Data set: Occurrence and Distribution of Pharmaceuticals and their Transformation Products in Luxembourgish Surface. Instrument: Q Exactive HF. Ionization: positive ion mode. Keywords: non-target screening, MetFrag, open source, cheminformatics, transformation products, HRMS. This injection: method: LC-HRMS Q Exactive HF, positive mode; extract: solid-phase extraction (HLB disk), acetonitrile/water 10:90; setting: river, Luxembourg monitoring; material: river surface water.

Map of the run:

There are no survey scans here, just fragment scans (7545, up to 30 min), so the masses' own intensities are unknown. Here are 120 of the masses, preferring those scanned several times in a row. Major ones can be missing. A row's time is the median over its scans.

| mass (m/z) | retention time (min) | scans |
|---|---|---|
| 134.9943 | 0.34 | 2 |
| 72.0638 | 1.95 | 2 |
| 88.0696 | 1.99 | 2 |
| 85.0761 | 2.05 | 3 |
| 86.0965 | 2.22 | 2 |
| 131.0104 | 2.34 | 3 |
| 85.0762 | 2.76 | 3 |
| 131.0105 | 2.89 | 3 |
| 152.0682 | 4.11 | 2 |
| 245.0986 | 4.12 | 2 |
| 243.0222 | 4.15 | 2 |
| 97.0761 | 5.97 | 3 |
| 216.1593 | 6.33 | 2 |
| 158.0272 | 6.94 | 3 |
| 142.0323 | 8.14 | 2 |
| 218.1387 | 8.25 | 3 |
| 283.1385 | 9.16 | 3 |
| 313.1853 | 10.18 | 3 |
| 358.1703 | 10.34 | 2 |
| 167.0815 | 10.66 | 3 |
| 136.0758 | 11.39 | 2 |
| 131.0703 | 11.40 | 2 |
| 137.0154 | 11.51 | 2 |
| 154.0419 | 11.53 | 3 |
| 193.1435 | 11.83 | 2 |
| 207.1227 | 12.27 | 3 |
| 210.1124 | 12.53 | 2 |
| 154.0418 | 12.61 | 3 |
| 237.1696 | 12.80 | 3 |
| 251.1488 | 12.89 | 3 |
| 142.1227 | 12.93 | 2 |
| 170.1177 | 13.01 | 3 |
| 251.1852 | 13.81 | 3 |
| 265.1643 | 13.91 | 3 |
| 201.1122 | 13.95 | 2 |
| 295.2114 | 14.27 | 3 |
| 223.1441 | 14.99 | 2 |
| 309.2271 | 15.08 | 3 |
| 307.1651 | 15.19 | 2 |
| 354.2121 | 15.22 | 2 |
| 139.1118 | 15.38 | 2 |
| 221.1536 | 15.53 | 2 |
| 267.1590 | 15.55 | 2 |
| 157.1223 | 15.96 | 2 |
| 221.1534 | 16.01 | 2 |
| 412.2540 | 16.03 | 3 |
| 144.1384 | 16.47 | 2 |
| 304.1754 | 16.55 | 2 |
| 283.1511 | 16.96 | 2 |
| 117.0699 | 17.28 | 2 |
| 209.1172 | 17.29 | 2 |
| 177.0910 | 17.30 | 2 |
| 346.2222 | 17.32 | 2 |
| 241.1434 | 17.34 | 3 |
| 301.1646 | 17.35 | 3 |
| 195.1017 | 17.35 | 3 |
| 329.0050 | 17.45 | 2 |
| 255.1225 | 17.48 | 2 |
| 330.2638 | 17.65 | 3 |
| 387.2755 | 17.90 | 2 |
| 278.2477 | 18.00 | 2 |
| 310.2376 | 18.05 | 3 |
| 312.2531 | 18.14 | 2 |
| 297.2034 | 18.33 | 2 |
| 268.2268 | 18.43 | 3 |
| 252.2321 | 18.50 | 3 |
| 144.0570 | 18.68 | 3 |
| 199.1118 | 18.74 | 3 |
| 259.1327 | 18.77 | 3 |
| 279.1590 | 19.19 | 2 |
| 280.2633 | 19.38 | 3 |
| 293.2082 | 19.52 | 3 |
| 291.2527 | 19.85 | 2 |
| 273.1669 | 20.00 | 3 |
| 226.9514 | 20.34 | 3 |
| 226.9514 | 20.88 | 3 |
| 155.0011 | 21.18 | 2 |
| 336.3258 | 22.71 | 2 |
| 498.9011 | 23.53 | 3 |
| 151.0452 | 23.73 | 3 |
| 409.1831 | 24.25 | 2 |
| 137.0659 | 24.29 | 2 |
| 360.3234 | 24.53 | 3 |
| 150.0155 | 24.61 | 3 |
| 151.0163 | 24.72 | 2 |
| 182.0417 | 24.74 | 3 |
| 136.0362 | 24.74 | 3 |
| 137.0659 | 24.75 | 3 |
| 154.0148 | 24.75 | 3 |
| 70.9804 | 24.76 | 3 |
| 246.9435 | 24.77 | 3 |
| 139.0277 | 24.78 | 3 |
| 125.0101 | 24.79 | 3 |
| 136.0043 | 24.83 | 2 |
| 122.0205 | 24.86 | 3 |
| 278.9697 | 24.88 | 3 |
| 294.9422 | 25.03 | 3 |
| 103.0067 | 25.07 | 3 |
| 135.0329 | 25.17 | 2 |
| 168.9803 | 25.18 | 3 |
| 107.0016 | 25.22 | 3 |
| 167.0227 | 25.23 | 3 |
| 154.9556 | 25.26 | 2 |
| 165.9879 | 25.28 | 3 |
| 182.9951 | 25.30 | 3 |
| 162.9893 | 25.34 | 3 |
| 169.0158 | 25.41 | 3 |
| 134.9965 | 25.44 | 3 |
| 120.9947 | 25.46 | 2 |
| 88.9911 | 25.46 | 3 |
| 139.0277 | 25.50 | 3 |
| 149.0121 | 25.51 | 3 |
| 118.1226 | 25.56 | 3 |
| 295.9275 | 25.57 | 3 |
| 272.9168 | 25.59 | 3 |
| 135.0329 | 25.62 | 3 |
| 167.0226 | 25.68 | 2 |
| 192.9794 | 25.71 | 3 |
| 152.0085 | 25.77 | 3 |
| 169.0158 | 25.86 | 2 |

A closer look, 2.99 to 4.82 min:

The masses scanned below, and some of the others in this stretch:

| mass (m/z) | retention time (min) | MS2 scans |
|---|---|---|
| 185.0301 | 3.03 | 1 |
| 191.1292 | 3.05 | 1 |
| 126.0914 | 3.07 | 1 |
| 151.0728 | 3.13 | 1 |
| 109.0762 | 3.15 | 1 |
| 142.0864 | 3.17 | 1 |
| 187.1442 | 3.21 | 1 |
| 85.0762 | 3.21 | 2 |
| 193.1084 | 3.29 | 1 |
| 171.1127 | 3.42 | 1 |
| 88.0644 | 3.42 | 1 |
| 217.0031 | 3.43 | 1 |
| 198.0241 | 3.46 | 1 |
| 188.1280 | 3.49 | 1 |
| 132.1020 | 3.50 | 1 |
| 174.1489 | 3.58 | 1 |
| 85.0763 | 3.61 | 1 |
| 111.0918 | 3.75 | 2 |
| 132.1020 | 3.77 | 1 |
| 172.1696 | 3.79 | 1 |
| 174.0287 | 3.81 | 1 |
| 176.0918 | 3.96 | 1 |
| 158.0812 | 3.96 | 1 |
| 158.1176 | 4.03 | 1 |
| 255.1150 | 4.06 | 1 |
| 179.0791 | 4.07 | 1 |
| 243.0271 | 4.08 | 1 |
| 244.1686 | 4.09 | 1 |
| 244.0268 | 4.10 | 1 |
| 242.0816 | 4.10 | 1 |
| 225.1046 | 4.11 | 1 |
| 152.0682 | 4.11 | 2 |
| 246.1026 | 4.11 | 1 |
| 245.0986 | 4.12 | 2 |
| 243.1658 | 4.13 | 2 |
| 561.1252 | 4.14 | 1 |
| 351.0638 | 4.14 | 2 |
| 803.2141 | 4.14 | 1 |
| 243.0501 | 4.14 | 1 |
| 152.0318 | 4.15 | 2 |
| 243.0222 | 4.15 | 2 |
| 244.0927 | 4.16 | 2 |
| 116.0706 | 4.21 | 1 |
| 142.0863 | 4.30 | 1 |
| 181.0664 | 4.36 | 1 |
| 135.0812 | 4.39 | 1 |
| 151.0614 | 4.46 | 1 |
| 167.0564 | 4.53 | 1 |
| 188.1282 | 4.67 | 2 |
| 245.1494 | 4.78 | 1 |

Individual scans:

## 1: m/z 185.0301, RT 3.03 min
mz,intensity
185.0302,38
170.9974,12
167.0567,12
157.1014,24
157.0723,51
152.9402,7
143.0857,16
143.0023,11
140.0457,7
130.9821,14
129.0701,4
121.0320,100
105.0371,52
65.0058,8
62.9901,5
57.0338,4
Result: Likely formula C5H12O3S2 ([M+H]+, ion C5H13O3S2+). (p = 0.91).
Peaks: 185.0302 = C5H13O3S2+ precursor | 121.0320 = C4H9O2S+ (CH4OS lost) | 105.0371 = C4H9OS+ (CH4O2S lost) | 65.0058 = CH5OS+ (C4H8O2S lost) | 62.9901 = CH3OS+ (C4H10O2S lost) | 57.0338 = C3H5O+
Chance of each structure for C5H12O3S2 [M+H]+: 1-methylsulfinyl-3-methylsulfonylpropane, CS(=O)CCCS(C)(=O)=O (0.10) | other (0.90)

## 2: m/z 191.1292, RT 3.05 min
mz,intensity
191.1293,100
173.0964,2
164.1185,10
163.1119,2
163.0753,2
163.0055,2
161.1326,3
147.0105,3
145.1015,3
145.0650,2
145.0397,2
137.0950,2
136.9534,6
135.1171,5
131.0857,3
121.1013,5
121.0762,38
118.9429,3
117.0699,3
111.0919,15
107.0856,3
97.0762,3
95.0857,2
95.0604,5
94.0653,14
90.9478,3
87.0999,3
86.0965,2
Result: Tentative composition C10H15N4+. (p = 0.78).
Peaks: 191.1293 = C10H15N4+ precursor | 164.1185 = C9H14N3+ (HCN lost) | 121.0762 = C7H9N2+ (C3H6N2 lost) | 111.0919 = C6H11N2+ (C4H4N2 lost) | 107.0856 = C8H11+ (C2H4N4 lost) | 97.0762 = C5H9N2+ (C5H6N2 lost) | 95.0857 = C7H11+ (C3H4N4 lost) | 95.0604 = C5H7N2+ (C5H8N2 lost) | 94.0653 = C6H8N+ (C4H7N3 lost) | 86.0965 = C5H12N+ (C5H3N3 lost)

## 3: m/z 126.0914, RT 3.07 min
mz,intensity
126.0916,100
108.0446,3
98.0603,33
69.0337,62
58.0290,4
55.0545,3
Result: Composition C7H12NO+; not identified further. May be an in-source fragment. (p = 1.00).
Peaks: 126.0916 = C7H12NO+ precursor | 98.0603 = C5H8NO+ (C2H4 lost) | 69.0337 = C4H5O+ (C3H7N lost) | 58.0290 = C2H4NO+ (C5H8 lost) | 55.0545 = C4H7+ (C3H5NO lost)

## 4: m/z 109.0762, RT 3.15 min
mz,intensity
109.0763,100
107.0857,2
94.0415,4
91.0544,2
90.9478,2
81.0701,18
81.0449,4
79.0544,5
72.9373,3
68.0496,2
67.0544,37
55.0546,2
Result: Likely formula C6H8N2 ([M+H]+, ion C6H9N2+). (p = 0.99).
Peaks: 109.0763 = C6H9N2+ precursor | 81.0449 = C4H5N2+ (C2H4 lost) | 68.0496 = C4H6N+ (C2H3N lost) | 67.0544 = C5H7+ (CH2N2 lost) | 55.0546 = C4H7+ (C2H2N2 lost)
Chance of each structure for C6H8N2 [M+H]+: 2,5-dimethylpyrazine, Cc1cnc(C)cn1 (0.35) | 2,6-dimethylpyrazine, Cc1cncc(C)n1 (0.15) | 2,3-dimethylpyrazine, Cc1nccnc1C (0.07) | other (0.43)

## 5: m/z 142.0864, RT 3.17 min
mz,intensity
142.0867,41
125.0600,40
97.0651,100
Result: Composition C7H12NO2+; not identified further. (p = 0.99).
Peaks: 142.0867 = C7H12NO2+ precursor | 125.0600 = C7H9O2+ (NH3 lost) | 97.0651 = C6H9O+ (CH3NO lost)

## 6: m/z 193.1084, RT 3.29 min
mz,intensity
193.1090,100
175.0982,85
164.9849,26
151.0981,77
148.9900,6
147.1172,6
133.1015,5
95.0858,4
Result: Likely formula C9H12N4O ([M+H]+, ion C9H13N4O+). (p = 0.77).
Peaks: 193.1090 = C9H13N4O+ precursor | 175.0982 = C9H11N4+ (H2O lost) | 151.0981 = C7H11N4+ (C2H2O lost) | 95.0858 = C7H11+ (C2H2N4O lost)

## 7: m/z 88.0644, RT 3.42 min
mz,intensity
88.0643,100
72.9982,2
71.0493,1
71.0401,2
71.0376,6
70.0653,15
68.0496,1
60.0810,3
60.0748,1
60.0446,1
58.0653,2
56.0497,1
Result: Precursor loses NH3 to 71.0376. Fragments with one fitting formula: 60.0446 C2H6NO+, 58.0653 C3H8N+, 56.0497 C3H6N+.

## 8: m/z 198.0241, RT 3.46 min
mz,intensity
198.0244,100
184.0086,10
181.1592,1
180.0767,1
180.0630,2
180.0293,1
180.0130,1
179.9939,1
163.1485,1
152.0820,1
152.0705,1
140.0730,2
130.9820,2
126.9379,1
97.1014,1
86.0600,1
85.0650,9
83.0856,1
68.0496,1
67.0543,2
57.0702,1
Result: Fragments with one fitting formula: 68.0496 C4H6N+.

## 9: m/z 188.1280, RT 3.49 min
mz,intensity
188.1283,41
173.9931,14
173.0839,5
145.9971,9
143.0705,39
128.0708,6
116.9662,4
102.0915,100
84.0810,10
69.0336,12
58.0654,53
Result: Likely formula C9H17NO3 ([M+H]+, ion C9H18NO3+). (p = 0.96).
Peaks: 188.1283 = C9H18NO3+ precursor | 143.0705 = C7H11O3+ (C2H7N lost) | 128.0708 = C6H10NO2+ (C3H8O lost) | 102.0915 = C5H12NO+ (C4H6O2 lost) | 84.0810 = C5H10N+ (C4H8O3 lost) | 69.0336 = C4H5O+ (C5H13NO2 lost) | 58.0654 = C3H8N+ (C6H10O3 lost)

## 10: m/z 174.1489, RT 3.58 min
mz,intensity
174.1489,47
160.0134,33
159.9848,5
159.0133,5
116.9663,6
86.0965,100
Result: Likely formula C9H19NO2 ([M+H]+, ion C9H20NO2+). (p = 0.93).
Peaks: 174.1489 = C9H20NO2+ precursor | 86.0965 = C5H12N+ (C4H8O2 lost)

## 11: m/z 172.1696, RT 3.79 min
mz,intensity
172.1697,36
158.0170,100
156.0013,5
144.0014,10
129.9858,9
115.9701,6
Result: Tentative composition C10H22NO+. Much of the strong signal is not assigned to this ion.

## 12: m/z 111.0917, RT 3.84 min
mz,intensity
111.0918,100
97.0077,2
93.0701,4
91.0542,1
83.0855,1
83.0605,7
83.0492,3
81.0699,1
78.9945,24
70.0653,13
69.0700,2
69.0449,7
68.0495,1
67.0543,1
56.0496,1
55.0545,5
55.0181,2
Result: Composition C6H11N2+; not identified further. (p = 1.00).
Peaks: 111.0918 = C6H11N2+ precursor | 83.0605 = C4H7N2+ (C2H4 lost) | 70.0653 = C4H8N+ (C2H3N lost) | 69.0700 = C5H9+ (CH2N2 lost) | 69.0449 = C3H5N2+ (C3H6 lost) | 68.0495 = C4H6N+ (C2H5N lost) | 67.0543 = C5H7+ (CH4N2 lost) | 56.0496 = C3H6N+ (C3H5N lost) | 55.0545 = C4H7+ (C2H4N2 lost)

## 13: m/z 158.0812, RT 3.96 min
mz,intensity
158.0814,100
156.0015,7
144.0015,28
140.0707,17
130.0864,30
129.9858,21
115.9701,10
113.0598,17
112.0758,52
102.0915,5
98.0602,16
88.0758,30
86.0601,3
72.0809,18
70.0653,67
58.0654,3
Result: Composition C7H12NO3+; not identified further. (p = 1.00).
Peaks: 158.0814 = C7H12NO3+ precursor | 140.0707 = C7H10NO2+ (H2O lost) | 130.0864 = C6H12NO2+ (CO lost) | 113.0598 = C6H9O2+ (CH3NO lost) | 112.0758 = C6H10NO+ (CH2O2 lost) | 102.0915 = C5H12NO+ (C2O2 lost) | 98.0602 = C5H8NO+ (C2H4O2 lost) | 88.0758 = C4H10NO+ (C3H2O2 lost) | 86.0601 = C4H8NO+ (C3H4O2 lost) | 72.0809 = C4H10N+ (C3H2O3 lost) | 70.0653 = C4H8N+ (C3H4O3 lost) | 58.0654 = C3H8N+ (C4H4O3 lost)

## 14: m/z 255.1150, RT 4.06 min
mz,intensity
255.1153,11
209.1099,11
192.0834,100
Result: Likely formula C9H16F2N2O4 ([M+H]+, ion C9H17F2N2O4+). (p = 0.96).
Peaks: 255.1153 = C9H17F2N2O4+ precursor | 209.1099 = C8H15F2N2O2+ (CH2O2 lost) | 192.0834 = C8H12F2NO2+ (CH5NO2 lost)
Chance of each structure for C9H16F2N2O4 [M+H]+: NC(CCCCNCC(F)(F)C(=O)O)C(=O)O (in silico) (0.12) | NC(CCCCC(N)(C(=O)O)C(F)F)C(=O)O (in silico) (0.04) | other (0.84)

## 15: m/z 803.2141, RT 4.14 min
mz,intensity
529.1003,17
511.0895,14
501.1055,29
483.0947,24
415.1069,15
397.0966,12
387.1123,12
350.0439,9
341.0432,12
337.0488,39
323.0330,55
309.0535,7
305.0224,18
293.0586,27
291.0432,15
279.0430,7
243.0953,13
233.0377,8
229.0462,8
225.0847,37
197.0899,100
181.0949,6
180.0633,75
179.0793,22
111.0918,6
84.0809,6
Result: Fragments with one fitting formula: 111.0918 C6H11N2+, 84.0809 C5H10N+.

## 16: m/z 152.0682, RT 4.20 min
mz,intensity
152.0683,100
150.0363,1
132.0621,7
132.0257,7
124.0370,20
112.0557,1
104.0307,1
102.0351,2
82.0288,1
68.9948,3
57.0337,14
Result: Composition C6H11NNaO2+; not identified further. Another ion of the same compound would help confirm this. (p = 0.90).
Peaks: 152.0683 = C6H11NNaO2+ precursor | 124.0370 = C4H7NNaO2+ (C2H4 lost) | 82.0288 = C4H4NO+ | 68.9948 = CH2NaO2+ (C5H9N lost) | 57.0337 = C3H5O+ (C3H6NNaO lost)

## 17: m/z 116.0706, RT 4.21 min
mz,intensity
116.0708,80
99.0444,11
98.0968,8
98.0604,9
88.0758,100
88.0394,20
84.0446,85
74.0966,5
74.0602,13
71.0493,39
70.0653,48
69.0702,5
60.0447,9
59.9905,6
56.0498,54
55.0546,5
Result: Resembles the [M+H-H2O]+ spectrum of 5-aminolevulinic acid (NCC(=O)CCC(=O)O, m/z 114.0550); the precursor differs by +H2. 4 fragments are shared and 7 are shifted. That gives C5H10NO2+. Treat the relationship as a lead only.
Peaks: 116.0708 = C5H10NO2+ precursor | 99.0444 = C5H7O2+ (NH3 lost) | 98.0604 = C5H8NO+ (H2O lost) | 88.0758 = C4H10NO+ (CO lost) | 84.0446 = C4H6NO+ (CH4O lost) | 74.0602 = C3H8NO+ (C2H2O lost) | 71.0493 = C4H7O+ (CH3NO lost) | 70.0653 = C4H8N+ (CH2O2 lost) | 60.0447 = C2H6NO+ (C3H4O lost) | 56.0498 = C3H6N+ (C2H4O2 lost) | 55.0546 = C4H7+ (CH3NO2 lost)

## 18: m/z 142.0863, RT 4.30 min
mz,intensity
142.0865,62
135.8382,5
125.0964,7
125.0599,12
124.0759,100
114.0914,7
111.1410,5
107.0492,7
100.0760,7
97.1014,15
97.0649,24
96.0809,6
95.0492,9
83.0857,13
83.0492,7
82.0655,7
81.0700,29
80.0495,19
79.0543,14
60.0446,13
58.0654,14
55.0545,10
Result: Likely formula C7H11NO2 ([M+H]+, ion C7H12NO2+). (p = 0.93).
Peaks: 142.0865 = C7H12NO2+ precursor | 125.0599 = C7H9O2+ (NH3 lost) | 124.0759 = C7H10NO+ (H2O lost) | 114.0914 = C6H12NO+ (CO lost) | 107.0492 = C7H7O+ (H2O + NH3 lost) | 100.0760 = C5H10NO+ (C2H2O lost) | 97.0649 = C6H9O+ (CH3NO lost) | 96.0809 = C6H10N+ (CH2O2 lost) | 95.0492 = C6H7O+ (CH5NO lost) | 83.0857 = C6H11+ (CHNO2 lost) | 83.0492 = C5H7O+ (C2H5NO lost) | 82.0655 = C5H8N+ (C2H4O2 lost) | 81.0700 = C6H9+ (CH3NO2 lost) | 80.0495 = C5H6N+ (C2H6O2 lost) | 79.0543 = C6H7+ (CH5NO2 lost) | 60.0446 = C2H6NO+ (C5H6O lost) | 58.0654 = C3H8N+ (C4H4O2 lost) | 55.0545 = C4H7+ (C3H5NO2 lost)
Chance of each structure for C7H11NO2 [M+H]+: Icofungipen, C=C1CC(N)C(C(=O)O)C1 (0.12) | other (0.88)

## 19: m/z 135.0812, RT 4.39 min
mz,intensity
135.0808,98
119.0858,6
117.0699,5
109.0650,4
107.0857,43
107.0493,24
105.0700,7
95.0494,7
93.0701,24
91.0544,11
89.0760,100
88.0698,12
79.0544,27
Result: Composition C9H11O+; not identified further. (p = 0.93).
Peaks: 135.0808 = C9H11O+ precursor | 117.0699 = C9H9+ (H2O lost) | 109.0650 = C7H9O+ (C2H2 lost) | 107.0857 = C8H11+ (CO lost) | 107.0493 = C7H7O+ (C2H4 lost) | 105.0700 = C8H9+ (CH2O lost) | 95.0494 = C6H7O+ (C3H4 lost) | 93.0701 = C7H9+ (C2H2O lost) | 91.0544 = C7H7+ (C2H4O lost) | 79.0544 = C6H7+ (C3H4O lost)

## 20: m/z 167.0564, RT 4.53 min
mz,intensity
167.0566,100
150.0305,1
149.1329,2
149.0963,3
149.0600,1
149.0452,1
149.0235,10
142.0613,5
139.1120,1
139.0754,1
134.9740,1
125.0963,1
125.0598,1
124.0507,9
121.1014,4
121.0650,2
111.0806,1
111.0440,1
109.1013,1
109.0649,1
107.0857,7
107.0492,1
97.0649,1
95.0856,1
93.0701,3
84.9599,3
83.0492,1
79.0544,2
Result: Likely formula C6H6N4O2 ([M+H]+, ion C6H7N4O2+).

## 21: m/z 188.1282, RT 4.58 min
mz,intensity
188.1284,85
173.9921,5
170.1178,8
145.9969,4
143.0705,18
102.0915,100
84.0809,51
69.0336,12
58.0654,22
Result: Likely formula C9H17NO3 ([M+H]+, ion C9H18NO3+). (p = 0.98).
Peaks: 188.1284 = C9H18NO3+ precursor | 170.1178 = C9H16NO2+ (H2O lost) | 143.0705 = C7H11O3+ (C2H7N lost) | 102.0915 = C5H12NO+ (C4H6O2 lost) | 84.0809 = C5H10N+ (C4H8O3 lost) | 69.0336 = C4H5O+ (C5H13NO2 lost) | 58.0654 = C3H8N+ (C6H10O3 lost)

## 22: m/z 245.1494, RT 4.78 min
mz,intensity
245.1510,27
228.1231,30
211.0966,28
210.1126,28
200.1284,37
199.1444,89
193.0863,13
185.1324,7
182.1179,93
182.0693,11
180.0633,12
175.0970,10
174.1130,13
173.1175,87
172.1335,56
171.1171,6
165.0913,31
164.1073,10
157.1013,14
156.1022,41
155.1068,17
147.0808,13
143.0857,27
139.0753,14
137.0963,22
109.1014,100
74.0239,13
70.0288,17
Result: Likely formula C11H20N2O4 ([M+H]+, ion C11H21N2O4+). (p = 0.98).
Peaks: 245.1510 = C11H21N2O4+ precursor | 228.1231 = C11H18NO4+ (NH3 lost) | 210.1126 = C11H16NO3+ (H2O + NH3 lost) | 200.1284 = C10H18NO3+ (CH3NO lost) | 199.1444 = C10H19N2O2+ (CH2O2 lost) | 182.1179 = C10H16NO2+ (CH5NO2 lost) | 175.0970 = C8H15O4+ (C3H6N2 lost) | 174.1130 = C8H16NO3+ (C3H5NO lost) | 173.1175 = C9H17O3+ (C2H4N2O lost) | 172.1335 = C9H18NO2+ (C2H3NO2 lost) | 165.0913 = C10H13O2+ | 164.1073 = C10H14NO+ | 156.1022 = C8H14NO2+ (C3H7NO2 lost) | 155.1068 = C9H15O2+ (C2H6N2O2 lost) | 147.0808 = C10H11O+ | 139.0753 = C8H11O2+ (C3H10N2O2 lost) | 137.0963 = C9H13O+ (C2H8N2O3 lost) | 109.1014 = C8H13+ (C3H8N2O4 lost) | 74.0239 = C2H4NO2+ (C9H17NO2 lost) | 70.0288 = C3H4NO+ (C8H17NO3 lost)

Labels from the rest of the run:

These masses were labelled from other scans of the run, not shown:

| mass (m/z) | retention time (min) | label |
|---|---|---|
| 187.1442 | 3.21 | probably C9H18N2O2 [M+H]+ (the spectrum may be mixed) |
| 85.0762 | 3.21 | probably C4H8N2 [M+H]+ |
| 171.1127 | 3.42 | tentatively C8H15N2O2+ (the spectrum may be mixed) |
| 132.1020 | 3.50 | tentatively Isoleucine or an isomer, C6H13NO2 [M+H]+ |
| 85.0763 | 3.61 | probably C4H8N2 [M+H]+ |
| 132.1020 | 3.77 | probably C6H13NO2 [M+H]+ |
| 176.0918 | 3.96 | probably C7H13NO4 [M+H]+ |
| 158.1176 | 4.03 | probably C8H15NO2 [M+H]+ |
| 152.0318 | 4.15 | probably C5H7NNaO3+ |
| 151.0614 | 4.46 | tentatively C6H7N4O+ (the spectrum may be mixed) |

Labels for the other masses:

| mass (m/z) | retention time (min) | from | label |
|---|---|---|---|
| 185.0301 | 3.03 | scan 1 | probably C5H12O3S2 [M+H]+ |
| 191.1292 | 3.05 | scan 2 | tentatively C10H15N4+ |
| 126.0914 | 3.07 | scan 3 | C7H12NO+ |
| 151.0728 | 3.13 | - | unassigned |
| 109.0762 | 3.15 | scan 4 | probably C6H8N2 [M+H]+ |
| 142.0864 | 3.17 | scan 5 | C7H12NO2+ |
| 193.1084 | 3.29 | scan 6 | probably C9H12N4O [M+H]+ |
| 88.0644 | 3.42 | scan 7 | unassigned |
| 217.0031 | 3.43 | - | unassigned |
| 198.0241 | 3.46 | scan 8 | unassigned |
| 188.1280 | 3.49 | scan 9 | probably C9H17NO3 [M+H]+ |
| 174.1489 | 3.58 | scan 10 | probably C9H19NO2 [M+H]+ |
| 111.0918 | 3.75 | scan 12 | C6H11N2+ |
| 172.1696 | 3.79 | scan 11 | tentatively C10H22NO+ (the spectrum may be mixed) |
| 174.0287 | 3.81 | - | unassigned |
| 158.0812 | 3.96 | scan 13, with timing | probably [M+H-H2O]+ of the molecule that gives 176.0918 (C7H13NO4) |
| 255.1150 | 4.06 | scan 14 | probably C9H16F2N2O4 [M+H]+ |
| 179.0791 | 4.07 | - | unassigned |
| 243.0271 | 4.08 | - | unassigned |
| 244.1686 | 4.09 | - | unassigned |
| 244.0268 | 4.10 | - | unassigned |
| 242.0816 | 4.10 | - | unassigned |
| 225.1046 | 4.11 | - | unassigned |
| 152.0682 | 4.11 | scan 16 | probably C6H11NNaO2+ |
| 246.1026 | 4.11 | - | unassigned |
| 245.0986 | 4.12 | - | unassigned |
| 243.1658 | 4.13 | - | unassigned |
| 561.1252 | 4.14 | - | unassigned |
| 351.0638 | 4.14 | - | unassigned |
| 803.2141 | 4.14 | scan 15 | unassigned |
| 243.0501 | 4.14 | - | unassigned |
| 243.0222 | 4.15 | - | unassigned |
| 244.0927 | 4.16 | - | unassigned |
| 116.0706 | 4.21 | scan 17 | C5H10NO2+ |
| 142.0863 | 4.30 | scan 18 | probably C7H11NO2 [M+H]+ |
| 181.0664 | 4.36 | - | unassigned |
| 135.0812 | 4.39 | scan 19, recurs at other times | C9H11O+ (perhaps background, or a peak's tail) |
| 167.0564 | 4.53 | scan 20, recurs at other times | probably C6H6N4O2 [M+H]+ (perhaps background, or a peak's tail) |
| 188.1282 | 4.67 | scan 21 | probably C9H17NO3 [M+H]+ |
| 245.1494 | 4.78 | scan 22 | probably C11H20N2O4 [M+H]+ |

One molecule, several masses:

- At 3.96 min, 2 masses probably come from one molecule, C7H13NO4: 176.0918 [M+H]+ and 158.0812 [M+H-H2O]+.